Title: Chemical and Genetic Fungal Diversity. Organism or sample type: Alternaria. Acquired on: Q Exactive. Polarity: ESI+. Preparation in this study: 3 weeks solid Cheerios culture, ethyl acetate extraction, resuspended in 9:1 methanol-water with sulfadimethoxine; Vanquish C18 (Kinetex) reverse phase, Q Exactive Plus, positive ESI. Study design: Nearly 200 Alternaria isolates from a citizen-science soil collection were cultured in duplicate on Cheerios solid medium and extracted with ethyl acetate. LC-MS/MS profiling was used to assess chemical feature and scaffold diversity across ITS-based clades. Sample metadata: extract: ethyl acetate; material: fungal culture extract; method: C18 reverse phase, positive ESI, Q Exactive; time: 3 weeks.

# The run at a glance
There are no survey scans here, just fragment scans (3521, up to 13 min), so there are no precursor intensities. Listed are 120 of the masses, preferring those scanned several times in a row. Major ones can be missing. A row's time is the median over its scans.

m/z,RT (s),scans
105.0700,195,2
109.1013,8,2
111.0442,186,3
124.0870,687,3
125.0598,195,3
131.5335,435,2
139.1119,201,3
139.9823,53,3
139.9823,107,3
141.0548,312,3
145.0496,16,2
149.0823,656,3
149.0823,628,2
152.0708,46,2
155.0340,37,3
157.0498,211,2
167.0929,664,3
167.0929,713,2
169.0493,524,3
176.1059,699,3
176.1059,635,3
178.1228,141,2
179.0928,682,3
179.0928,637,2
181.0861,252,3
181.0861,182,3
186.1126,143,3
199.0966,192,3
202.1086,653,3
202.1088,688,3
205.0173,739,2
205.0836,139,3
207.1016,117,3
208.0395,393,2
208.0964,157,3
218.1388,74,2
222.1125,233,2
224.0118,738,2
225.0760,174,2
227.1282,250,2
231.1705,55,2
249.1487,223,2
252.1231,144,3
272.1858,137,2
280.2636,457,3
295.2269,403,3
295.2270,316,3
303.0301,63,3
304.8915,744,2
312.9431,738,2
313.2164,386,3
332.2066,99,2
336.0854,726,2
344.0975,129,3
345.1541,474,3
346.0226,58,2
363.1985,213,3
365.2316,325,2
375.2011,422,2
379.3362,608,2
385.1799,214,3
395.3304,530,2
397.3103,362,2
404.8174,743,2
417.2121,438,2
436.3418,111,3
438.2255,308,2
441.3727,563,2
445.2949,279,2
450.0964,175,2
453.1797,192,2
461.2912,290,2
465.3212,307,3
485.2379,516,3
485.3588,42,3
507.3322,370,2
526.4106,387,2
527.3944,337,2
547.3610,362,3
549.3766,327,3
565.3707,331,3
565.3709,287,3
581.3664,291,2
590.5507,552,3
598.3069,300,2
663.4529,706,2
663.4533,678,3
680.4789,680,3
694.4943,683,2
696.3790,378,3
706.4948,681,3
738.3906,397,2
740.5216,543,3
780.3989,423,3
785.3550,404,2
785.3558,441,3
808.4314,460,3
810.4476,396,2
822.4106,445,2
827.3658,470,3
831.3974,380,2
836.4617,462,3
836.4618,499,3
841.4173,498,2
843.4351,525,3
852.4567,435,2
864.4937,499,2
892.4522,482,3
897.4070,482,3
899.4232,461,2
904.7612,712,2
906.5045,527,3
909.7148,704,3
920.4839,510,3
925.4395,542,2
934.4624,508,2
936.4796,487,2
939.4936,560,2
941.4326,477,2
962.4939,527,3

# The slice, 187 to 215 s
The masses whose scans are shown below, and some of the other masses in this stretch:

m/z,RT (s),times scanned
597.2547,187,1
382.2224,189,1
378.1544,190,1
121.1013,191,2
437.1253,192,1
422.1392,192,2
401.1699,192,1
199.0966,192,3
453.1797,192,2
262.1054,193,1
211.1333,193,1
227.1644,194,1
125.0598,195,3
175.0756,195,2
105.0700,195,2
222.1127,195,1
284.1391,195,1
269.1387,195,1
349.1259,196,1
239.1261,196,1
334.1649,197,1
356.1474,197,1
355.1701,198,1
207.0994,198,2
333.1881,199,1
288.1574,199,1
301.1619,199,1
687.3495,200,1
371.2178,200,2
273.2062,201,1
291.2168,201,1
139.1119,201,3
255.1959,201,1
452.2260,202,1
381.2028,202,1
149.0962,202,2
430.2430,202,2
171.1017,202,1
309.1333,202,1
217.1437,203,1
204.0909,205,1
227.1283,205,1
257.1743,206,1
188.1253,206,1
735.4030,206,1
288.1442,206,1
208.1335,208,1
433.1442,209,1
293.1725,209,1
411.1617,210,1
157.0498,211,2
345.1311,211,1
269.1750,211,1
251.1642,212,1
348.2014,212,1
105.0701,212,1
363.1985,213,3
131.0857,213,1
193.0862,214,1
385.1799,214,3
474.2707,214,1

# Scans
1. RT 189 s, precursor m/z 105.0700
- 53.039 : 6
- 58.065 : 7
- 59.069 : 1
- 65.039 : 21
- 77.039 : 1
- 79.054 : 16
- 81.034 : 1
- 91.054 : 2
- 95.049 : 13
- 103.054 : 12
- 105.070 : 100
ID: The ion is C8H9+. Confidence 0.97.
Chance of each structure for C8H10O [M+H-H2O]+: 2-Phenylethanol, OCCc1ccccc1: 16%; 1-Phenylethanol, CC(O)c1ccccc1: 7%; 4-Ethylphenol, CCc1ccc(O)cc1: 6%; something else: 71%
Peak formulas, by exact mass: 53.039 = C4H5+; 65.039 = C5H5+; 79.054 = C6H7+; 91.054 = C7H7+; 105.070 = precursor

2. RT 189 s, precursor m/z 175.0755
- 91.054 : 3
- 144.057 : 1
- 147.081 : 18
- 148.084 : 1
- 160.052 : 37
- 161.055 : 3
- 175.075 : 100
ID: The ion is C11H11O2+. Confidence 1.00.
Peak formulas, by exact mass: 91.054 = C7H7+; 147.081 = C10H11O+; 160.052 = C10H8O2+•; 175.075 = precursor

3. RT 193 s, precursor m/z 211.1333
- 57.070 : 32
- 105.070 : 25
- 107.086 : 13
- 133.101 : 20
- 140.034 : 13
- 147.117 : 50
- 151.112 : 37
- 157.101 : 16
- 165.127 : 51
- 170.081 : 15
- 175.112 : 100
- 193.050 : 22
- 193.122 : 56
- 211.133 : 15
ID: C12H19O3+; most likely C12H18O3 as [M+H]+. No structure assigned. Confidence 0.87.
Chance of each structure for C12H18O3 [M+H]+: Jasmonic acid, CCC=CCC1C(=O)CCC1CC(=O)O: 8%; something else: 92%
Peak formulas, by exact mass: 57.070 = C4H9+; 105.070 = C8H9+; 107.086 = C8H11+; 133.101 = C10H13+; 147.117 = C11H15+; 151.112 = C10H15O+; 157.101 = C12H13+; 165.127 = C11H17O+; 175.112 = C12H15O+; 193.122 = C12H17O2+; 211.133 = precursor

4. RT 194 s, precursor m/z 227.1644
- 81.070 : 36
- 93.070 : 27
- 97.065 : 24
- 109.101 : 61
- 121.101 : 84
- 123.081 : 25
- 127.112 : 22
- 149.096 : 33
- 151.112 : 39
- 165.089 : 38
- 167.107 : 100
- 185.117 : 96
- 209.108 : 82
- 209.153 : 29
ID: C13H23O3+; most likely C13H22O3 as [M+H]+. No structure assigned. Confidence 0.97.
Peak formulas, by exact mass: 81.070 = C6H9+; 93.070 = C7H9+; 97.065 = C6H9O+; 109.101 = C8H13+; 121.101 = C9H13+; 123.081 = C8H11O+; 127.112 = C8H15O+; 149.096 = C10H13O+; 151.112 = C10H15O+; 167.107 = C10H15O2+; 185.117 = C10H17O3+

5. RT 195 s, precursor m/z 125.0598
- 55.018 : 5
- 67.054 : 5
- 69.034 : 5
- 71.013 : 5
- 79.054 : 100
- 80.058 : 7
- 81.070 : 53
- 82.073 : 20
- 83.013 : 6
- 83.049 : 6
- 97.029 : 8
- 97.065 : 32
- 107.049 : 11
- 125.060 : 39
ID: The ion is C7H9O2+. Confidence 0.99.
Peak formulas, by exact mass: 55.018 = C3H3O+; 67.054 = C5H7+; 69.034 = C4H5O+; 71.013 = C3H3O2+; 79.054 = C6H7+; 81.070 = C6H9+; 83.013 = C4H3O2+; 83.049 = C5H7O+; 97.029 = C5H5O2+; 97.065 = C6H9O+; 107.049 = C7H7O+; 125.060 = precursor

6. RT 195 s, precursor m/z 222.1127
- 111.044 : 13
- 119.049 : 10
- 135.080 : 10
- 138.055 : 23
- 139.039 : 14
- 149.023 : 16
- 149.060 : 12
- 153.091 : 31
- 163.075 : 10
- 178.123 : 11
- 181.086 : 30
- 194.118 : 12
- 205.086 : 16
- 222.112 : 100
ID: The ion is C12H16NO3+. Confidence 0.95.
Peak formulas, by exact mass: 111.044 = C6H7O2+; 119.049 = C8H7O+; 135.080 = C9H11O+; 138.055 = C7H8NO2+; 139.039 = C7H7O3+; 149.023 = C8H5O3+; 149.060 = C9H9O2+; 153.091 = C9H13O2+; 163.075 = C10H11O2+; 178.123 = C11H16NO+; 181.086 = C10H13O3+; 194.118 = C11H16NO2+; 205.086 = C12H13O3+; 222.112 = precursor

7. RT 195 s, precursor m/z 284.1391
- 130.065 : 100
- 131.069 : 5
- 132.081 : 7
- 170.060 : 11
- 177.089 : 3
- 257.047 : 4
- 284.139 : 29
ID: [M+H]+ of cyclo(L-Trp-L-Pro) (C16H17N3O2); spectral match. O=C1NC(Cc2c[nH]c3ccccc23)C(=O)N2CCCC12.
Peak formulas, by exact mass: 130.065 = C9H8N+ indolylmethyl (quinolinium); 132.081 = C9H10N+; 170.060 = C11H8NO+; 284.139 = precursor

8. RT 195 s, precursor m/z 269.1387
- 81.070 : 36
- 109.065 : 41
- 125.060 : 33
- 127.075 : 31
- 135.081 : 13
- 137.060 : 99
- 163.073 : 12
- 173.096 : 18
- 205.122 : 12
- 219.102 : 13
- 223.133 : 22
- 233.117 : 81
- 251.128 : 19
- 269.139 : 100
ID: The ion is C14H21O5+. Confidence 1.00.
Peak formulas, by exact mass: 81.070 = C6H9+; 109.065 = C7H9O+; 125.060 = C7H9O2+; 127.075 = C7H11O2+; 135.081 = C9H11O+; 137.060 = C8H9O2+; 173.096 = C12H13O+; 205.122 = C13H17O2+; 219.102 = C13H15O3+; 223.133 = C13H19O3+; 233.117 = C14H17O3+; 251.128 = C14H19O4+; 269.139 = precursor

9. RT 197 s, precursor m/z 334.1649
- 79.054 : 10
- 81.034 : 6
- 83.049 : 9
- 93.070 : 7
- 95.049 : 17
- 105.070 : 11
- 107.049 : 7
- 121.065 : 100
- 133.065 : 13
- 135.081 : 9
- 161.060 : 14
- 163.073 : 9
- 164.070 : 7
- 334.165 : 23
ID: The ion is C18H24NO5+. Confidence 1.00.
Peak formulas, by exact mass: 79.054 = C6H7+; 81.034 = C5H5O+; 83.049 = C5H7O+; 93.070 = C7H9+; 95.049 = C6H7O+; 105.070 = C8H9+; 107.049 = C7H7O+; 121.065 = C8H9O+; 133.065 = C9H9O+; 135.081 = C9H11O+; 161.060 = C10H9O2+; 164.070 = C9H10NO2+; 334.165 = precursor

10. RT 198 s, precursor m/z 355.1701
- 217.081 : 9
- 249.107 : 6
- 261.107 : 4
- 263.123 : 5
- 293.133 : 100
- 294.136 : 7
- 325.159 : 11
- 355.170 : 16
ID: Tentative composition C12H24N6NaO5+. Confidence 0.67.
Chance of each structure for C12H24N6O5 [M+Na]+: COCN(COC)c1nc(NCO)nc(N(COC)COC)n1: 20%; COCNc1nc(N(CO)COC)nc(N(COC)COC)n1: 15%; something else: 65%
Peak formulas, by exact mass: 249.107 = C8H14N6NaO2+; 263.123 = C9H16N6NaO2+; 293.133 = C10H18N6NaO3+; 325.159 = C11H22N6NaO4+; 355.170 = precursor

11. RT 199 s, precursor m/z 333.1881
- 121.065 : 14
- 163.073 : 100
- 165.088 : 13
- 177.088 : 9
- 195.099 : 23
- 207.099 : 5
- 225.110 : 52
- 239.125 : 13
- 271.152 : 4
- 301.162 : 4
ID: C12H25N6O5+; most likely C12H24N6O5 as [M+H]+. No structure assigned. Confidence 0.98.
Chance of each structure for C12H24N6O5 [M+H]+: COCN(COC)c1nc(NCO)nc(N(COC)COC)n1: 47%; COCNc1nc(N(CO)COC)nc(N(COC)COC)n1: 30%; something else: 23%
Peak formulas, by exact mass: 121.065 = C8H9O+; 163.073 = C6H7N6+; 165.088 = C6H9N6+; 177.088 = C7H9N6+; 239.125 = C9H15N6O2+; 301.162 = C11H21N6O4+

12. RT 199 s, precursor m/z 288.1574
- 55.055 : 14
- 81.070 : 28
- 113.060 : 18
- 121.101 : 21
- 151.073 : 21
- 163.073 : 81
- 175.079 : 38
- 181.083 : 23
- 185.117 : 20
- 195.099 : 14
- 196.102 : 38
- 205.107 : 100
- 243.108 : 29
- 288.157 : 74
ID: Fragments with one fitting formula: 121.101 C9H13+, 113.060 C6H9O2+, 81.070 C6H9+, 55.055 C4H7+. No confident formula. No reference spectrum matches.

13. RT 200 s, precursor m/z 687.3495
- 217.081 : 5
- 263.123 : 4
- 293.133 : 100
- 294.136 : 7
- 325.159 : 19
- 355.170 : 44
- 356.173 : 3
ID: Comes out with scan 11, and the two masses fit one molecule, C12H24N6O5, as [M+H]+ there and [2M+Na]+ here. So this ion is probably C24H48N12NaO10+.
Peak formulas, by exact mass: 217.081 = C7H10N6NaO+

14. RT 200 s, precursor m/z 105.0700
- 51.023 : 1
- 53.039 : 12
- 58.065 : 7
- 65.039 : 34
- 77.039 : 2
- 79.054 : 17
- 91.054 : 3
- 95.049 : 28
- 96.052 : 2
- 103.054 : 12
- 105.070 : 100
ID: The ion is C8H9+. Confidence 0.97.
Peak formulas, by exact mass: 53.039 = C4H5+; 65.039 = C5H5+; 77.039 = C6H5+; 79.054 = C6H7+; 91.054 = C7H7+; 105.070 = precursor

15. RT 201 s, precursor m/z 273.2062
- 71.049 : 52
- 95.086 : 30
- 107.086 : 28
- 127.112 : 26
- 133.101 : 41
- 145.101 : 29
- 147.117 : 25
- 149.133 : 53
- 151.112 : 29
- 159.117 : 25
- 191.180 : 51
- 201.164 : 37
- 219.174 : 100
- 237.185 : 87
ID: C15H29O4+; most likely C15H28O4 as [M+H]+. No structure assigned. Confidence 0.96.
Peak formulas, by exact mass: 71.049 = C4H7O+; 95.086 = C7H11+; 107.086 = C8H11+; 127.112 = C8H15O+; 133.101 = C10H13+; 145.101 = C11H13+; 147.117 = C11H15+; 149.133 = C11H17+; 159.117 = C12H15+; 191.180 = C14H23+; 201.164 = C15H21+; 219.174 = C15H23O+; 237.185 = C15H25O2+

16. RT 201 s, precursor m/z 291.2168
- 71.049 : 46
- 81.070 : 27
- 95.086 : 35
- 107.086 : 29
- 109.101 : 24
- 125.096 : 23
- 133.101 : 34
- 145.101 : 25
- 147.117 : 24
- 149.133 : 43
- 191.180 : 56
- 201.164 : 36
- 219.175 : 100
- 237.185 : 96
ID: C15H31O5+; most likely C15H30O5 as [M+H]+. No structure assigned. Confidence 0.99.
Peak formulas, by exact mass: 71.049 = C4H7O+; 81.070 = C6H9+; 95.086 = C7H11+; 107.086 = C8H11+; 109.101 = C8H13+; 125.096 = C8H13O+; 133.101 = C10H13+; 145.101 = C11H13+; 147.117 = C11H15+; 149.133 = C11H17+; 191.180 = C14H23+; 201.164 = C15H21+; 219.175 = C15H23O+; 237.185 = C15H25O2+

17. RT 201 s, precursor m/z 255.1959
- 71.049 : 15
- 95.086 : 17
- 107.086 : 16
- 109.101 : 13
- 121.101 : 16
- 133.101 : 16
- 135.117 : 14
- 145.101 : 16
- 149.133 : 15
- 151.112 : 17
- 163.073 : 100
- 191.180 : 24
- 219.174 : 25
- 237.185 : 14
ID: Comes out with scan 15, and together they fit one molecule, C15H28O4, as [M+H]+ there and [M+H-H2O]+ here. So this ion is probably C15H27O3+.
Peak formulas, by exact mass: 71.049 = C4H7O+; 95.086 = C7H11+; 107.086 = C8H11+; 109.101 = C8H13+; 121.101 = C9H13+; 133.101 = C10H13+; 135.117 = C10H15+; 149.133 = C11H17+; 151.112 = C10H15O+; 191.180 = C14H23+; 219.174 = C15H23O+; 237.185 = C15H25O2+

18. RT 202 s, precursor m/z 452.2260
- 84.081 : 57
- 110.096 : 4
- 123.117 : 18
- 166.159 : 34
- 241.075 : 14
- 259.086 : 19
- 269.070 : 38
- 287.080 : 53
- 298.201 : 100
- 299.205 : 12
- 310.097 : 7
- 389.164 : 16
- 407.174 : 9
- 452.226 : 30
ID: Fragments with one fitting formula: 166.159 C11H20N+, 123.117 C9H15+, 84.081 C5H10N+. Possible markers: 84.081 (lysine or pipecolate immonium). No confident formula. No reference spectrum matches.

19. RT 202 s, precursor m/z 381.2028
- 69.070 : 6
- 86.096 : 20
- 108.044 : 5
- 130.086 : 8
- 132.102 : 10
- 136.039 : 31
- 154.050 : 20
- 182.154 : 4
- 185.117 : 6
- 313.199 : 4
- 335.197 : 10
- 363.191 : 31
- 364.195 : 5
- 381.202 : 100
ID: Neutral losses: H2O to 363.191, CH2O2 to 335.197. Candidate ion formulas, none certain: C19H29N2O6+, score 0.81. The first would be C19H28N2O6 as [M+H]+. Under C19H29N2O6+: peaks explained: 363.191 C19H27N2O5+, 335.197 C18H27N2O4+, 185.117 C10H17O3+, 182.154 C11H20NO+, 154.050 C7H8NO3+, 136.039 C7H6NO2+, 132.102 C6H14NO2+, 130.086 C6H12NO2+, 108.044 C6H6NO+, 86.096 C5H12N+, 69.070 C5H9+. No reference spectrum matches.

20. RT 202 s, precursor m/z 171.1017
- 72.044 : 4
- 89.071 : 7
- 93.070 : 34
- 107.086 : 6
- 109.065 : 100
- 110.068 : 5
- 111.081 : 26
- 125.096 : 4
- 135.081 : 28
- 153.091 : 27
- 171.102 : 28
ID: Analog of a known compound (CC=CC(CC(=O)O)CC(=O)O); mass difference -1.9793, +CH2 -O. 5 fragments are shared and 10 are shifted. So [M+H]+ of C9H14O3. The formula is firmer than the structure.
Peak formulas, by exact mass: 93.070 = C7H9+; 107.086 = C8H11+; 109.065 = C7H9O+; 111.081 = C7H11O+; 125.096 = C8H13O+; 135.081 = C9H11O+; 153.091 = C9H13O2+; 171.102 = precursor

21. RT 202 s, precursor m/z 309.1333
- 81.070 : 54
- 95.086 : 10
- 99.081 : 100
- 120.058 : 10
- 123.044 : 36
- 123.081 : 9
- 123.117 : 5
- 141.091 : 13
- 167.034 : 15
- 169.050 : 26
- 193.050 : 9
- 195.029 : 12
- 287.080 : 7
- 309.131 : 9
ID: [M+H]+ of C16H20O6; best candidate, uncertain: 11-Hydroxycurvularin, CC1CCCC(O)CC(=O)c2c(O)cc(O)cc2CC(=O)O1. Confidence 0.67.
Chance of each structure for C16H20O6 [M+H]+: 11-Hydroxycurvularin, CC1CCCC(O)CC(=O)c2c(O)cc(O)cc2CC(=O)O1: 67%; Curvulone C, CC1CCCC(CC(=O)c2c(O)cc(O)cc2CC(=O)O)O1: 9%; Sumalactone D, CC(O)C1CCCCC(=O)c2c(O)cc(O)cc2CC(=O)O1: 4%; something else: 20%
Peak formulas, by exact mass: 81.070 = C6H9+; 95.086 = C7H11+; 99.081 = C6H11O+; 123.044 = C7H7O2+; 123.081 = C8H11O+; 123.117 = C9H15+; 141.091 = C8H13O2+; 167.034 = C8H7O4+; 169.050 = C8H9O4+; 193.050 = C10H9O4+; 195.029 = C9H7O5+; 309.131 = precursor

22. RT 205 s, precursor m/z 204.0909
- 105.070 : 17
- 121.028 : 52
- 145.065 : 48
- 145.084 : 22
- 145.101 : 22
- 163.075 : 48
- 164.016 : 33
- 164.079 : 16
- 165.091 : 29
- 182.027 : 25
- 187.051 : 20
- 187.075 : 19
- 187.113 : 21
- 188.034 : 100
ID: No confident formula. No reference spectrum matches.

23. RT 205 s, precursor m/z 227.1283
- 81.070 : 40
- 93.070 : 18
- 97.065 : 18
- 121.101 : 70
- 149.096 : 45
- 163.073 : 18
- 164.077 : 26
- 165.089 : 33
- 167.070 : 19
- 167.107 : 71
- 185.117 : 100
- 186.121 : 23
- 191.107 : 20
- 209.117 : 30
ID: Neutral losses: H2O to 209.117, C2H2O to 185.117, C2H4O2 to 167.107, C6H10O4 to 81.070. Fragments with one fitting formula: 167.107 C10H15O2+, 149.096 C10H13O+, 121.101 C9H13+, 97.065 C6H9O+, 93.070 C7H9+, 81.070 C6H9+. No confident formula. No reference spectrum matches.

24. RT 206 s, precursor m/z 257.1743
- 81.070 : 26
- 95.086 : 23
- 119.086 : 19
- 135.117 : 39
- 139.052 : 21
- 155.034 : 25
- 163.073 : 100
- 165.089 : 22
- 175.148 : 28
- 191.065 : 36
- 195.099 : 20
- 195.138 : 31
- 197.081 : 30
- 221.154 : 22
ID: Tentative composition C14H25O4+. A better scan would help confirm this. Confidence 0.81.
Peak formulas, by exact mass: 81.070 = C6H9+; 95.086 = C7H11+; 119.086 = C9H11+; 135.117 = C10H15+; 175.148 = C13H19+; 195.138 = C12H19O2+; 221.154 = C14H21O2+

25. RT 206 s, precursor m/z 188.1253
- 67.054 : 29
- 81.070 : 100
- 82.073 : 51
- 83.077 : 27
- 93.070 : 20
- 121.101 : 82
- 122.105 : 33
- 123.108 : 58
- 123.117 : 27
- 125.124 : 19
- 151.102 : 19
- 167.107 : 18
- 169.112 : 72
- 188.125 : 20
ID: No confident formula. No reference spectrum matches.

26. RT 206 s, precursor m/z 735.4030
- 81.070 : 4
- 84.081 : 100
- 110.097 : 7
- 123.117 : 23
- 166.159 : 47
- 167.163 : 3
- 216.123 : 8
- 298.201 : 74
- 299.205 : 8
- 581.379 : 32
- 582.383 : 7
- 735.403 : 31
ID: Fragments with one fitting formula: 166.159 C11H20N+, 123.117 C9H15+, 110.097 C7H12N+, 84.081 C5H10N+. Possible markers: 84.081 (lysine or pipecolate immonium). No confident formula. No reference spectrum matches.

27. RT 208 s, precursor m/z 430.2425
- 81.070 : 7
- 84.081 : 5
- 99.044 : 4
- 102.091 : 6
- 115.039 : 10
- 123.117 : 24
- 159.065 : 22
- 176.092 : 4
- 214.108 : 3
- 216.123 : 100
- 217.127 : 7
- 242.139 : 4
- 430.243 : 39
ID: [M+H]+ of C21H35NO8, probably COC(=O)CCC(=O)OCCN1C(C)(C)CC(OC(=O)CCC(=O)OC)CC1(C)C. Confidence 0.78.
Chance of each structure for C21H35NO8 [M+H]+: COC(=O)CCC(=O)OCCN1C(C)(C)CC(OC(=O)CCC(=O)OC)CC1(C)C: 78%; something else: 22%
Peak formulas, by exact mass: 81.070 = C6H9+; 84.081 = C5H10N+ tetrahydropyridinium (piperidine type); 102.091 = C5H12NO+; 115.039 = C5H7O3+; 123.117 = C9H15+; 159.065 = C7H11O4+; 176.092 = C7H14NO4+; 216.123 = C10H18NO4+; 242.139 = C12H20NO4+; 430.243 = precursor

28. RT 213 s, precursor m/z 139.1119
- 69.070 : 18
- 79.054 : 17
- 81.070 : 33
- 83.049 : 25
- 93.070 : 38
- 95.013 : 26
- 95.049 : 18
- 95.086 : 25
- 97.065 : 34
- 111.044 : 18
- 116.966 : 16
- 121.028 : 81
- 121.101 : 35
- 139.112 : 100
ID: C9H15O+; most likely C9H14O as [M+H]+. No structure assigned. Confidence 0.91.
Peak formulas, by exact mass: 69.070 = C5H9+; 79.054 = C6H7+; 81.070 = C6H9+; 83.049 = C5H7O+; 93.070 = C7H9+; 95.049 = C6H7O+; 95.086 = C7H11+; 97.065 = C6H9O+; 121.101 = C9H13+; 139.112 = precursor

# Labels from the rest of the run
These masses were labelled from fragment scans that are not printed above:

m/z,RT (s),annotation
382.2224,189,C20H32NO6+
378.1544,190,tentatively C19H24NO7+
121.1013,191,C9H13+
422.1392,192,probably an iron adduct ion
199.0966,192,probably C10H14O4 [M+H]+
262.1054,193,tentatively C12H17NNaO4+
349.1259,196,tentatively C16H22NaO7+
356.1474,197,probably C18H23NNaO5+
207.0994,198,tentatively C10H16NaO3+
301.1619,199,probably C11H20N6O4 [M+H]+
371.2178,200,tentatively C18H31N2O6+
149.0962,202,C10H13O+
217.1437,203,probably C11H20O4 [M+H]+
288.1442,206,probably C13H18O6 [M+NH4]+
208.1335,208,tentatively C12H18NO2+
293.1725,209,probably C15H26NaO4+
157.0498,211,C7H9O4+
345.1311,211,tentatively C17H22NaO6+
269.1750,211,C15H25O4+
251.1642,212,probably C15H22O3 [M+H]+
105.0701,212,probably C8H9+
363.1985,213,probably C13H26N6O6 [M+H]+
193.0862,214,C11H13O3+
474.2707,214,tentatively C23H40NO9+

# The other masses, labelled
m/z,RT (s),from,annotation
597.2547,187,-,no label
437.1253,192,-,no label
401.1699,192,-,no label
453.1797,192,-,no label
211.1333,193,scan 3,probably C12H18O3 [M+H]+
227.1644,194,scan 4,probably C13H22O3 [M+H]+
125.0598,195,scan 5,C7H9O2+
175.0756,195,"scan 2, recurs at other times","C11H11O2+ (perhaps background, or a peak's tail)"
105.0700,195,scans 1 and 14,C8H9+
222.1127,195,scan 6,C12H16NO3+
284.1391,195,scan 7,"putatively cyclo(L-Trp-L-Pro), C16H17N3O2 [M+H]+"
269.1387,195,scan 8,C14H21O5+
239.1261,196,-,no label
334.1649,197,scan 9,C18H24NO5+
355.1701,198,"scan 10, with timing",probably [M+Na]+ of the molecule that gives 333.1881 (C12H24N6O5)
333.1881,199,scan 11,probably C12H24N6O5 [M+H]+
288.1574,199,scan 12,no label
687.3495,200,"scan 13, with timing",probably [2M+Na]+ of the molecule that gives 333.1881 (C12H24N6O5)
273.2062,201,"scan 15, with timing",probably [M+H-H2O]+ of the molecule that gives 291.2168 (C15H30O5)
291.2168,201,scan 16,probably C15H30O5 [M+H]+
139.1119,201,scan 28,probably C9H14O [M+H]+
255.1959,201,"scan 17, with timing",probably [M+H-2H2O]+ of the molecule that gives 291.2168 (C15H30O5)
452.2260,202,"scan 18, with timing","probably [M+Na]+ of the molecule that gives 430.2430 (C21H35NO8), usually a lab contaminant"
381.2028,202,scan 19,no label
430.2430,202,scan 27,"likely COC(=O)CCC(=O)OCCN1C(C)(C)CC(OC(=O)CCC(=O)OC)CC1(C)C, C21H35NO8 [M+H]+, usually a lab contaminant"
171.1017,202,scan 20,probably C9H14O3 [M+H]+
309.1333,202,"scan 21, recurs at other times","tentatively 11-Hydroxycurvularin, C16H20O6 [M+H]+ (perhaps background, or a peak's tail)"
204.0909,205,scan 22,no label
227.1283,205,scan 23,no label
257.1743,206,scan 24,tentatively C14H25O4+
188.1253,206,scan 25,no label
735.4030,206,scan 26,no label
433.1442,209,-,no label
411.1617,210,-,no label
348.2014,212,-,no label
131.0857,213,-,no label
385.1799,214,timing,probably [M+Na]+ of the molecule that gives 363.1985 (C13H26N6O6)

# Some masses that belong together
- At 199 s, 3 masses probably come from one molecule, C12H24N6O5: 333.1881 [M+H]+, 355.1701 [M+Na]+ and 687.3495 [2M+Na]+.
- At 201 s, 3 masses probably come from one molecule, C15H30O5: 291.2168 [M+H]+, 273.2062 [M+H-H2O]+ and 255.1959 [M+H-2H2O]+.
- At 202 s, 2 masses probably come from one molecule, likely COC(=O)CCC(=O)OCCN1C(C)(C)CC(OC(=O)CCC(=O)OC)CC1(C)C (C21H35NO8), usually a lab contaminant: 430.2430 [M+H]+ and 452.2260 [M+Na]+.
- At 213 s, 2 masses probably come from one molecule, C13H26N6O6: 363.1985 [M+H]+ and 385.1799 [M+Na]+.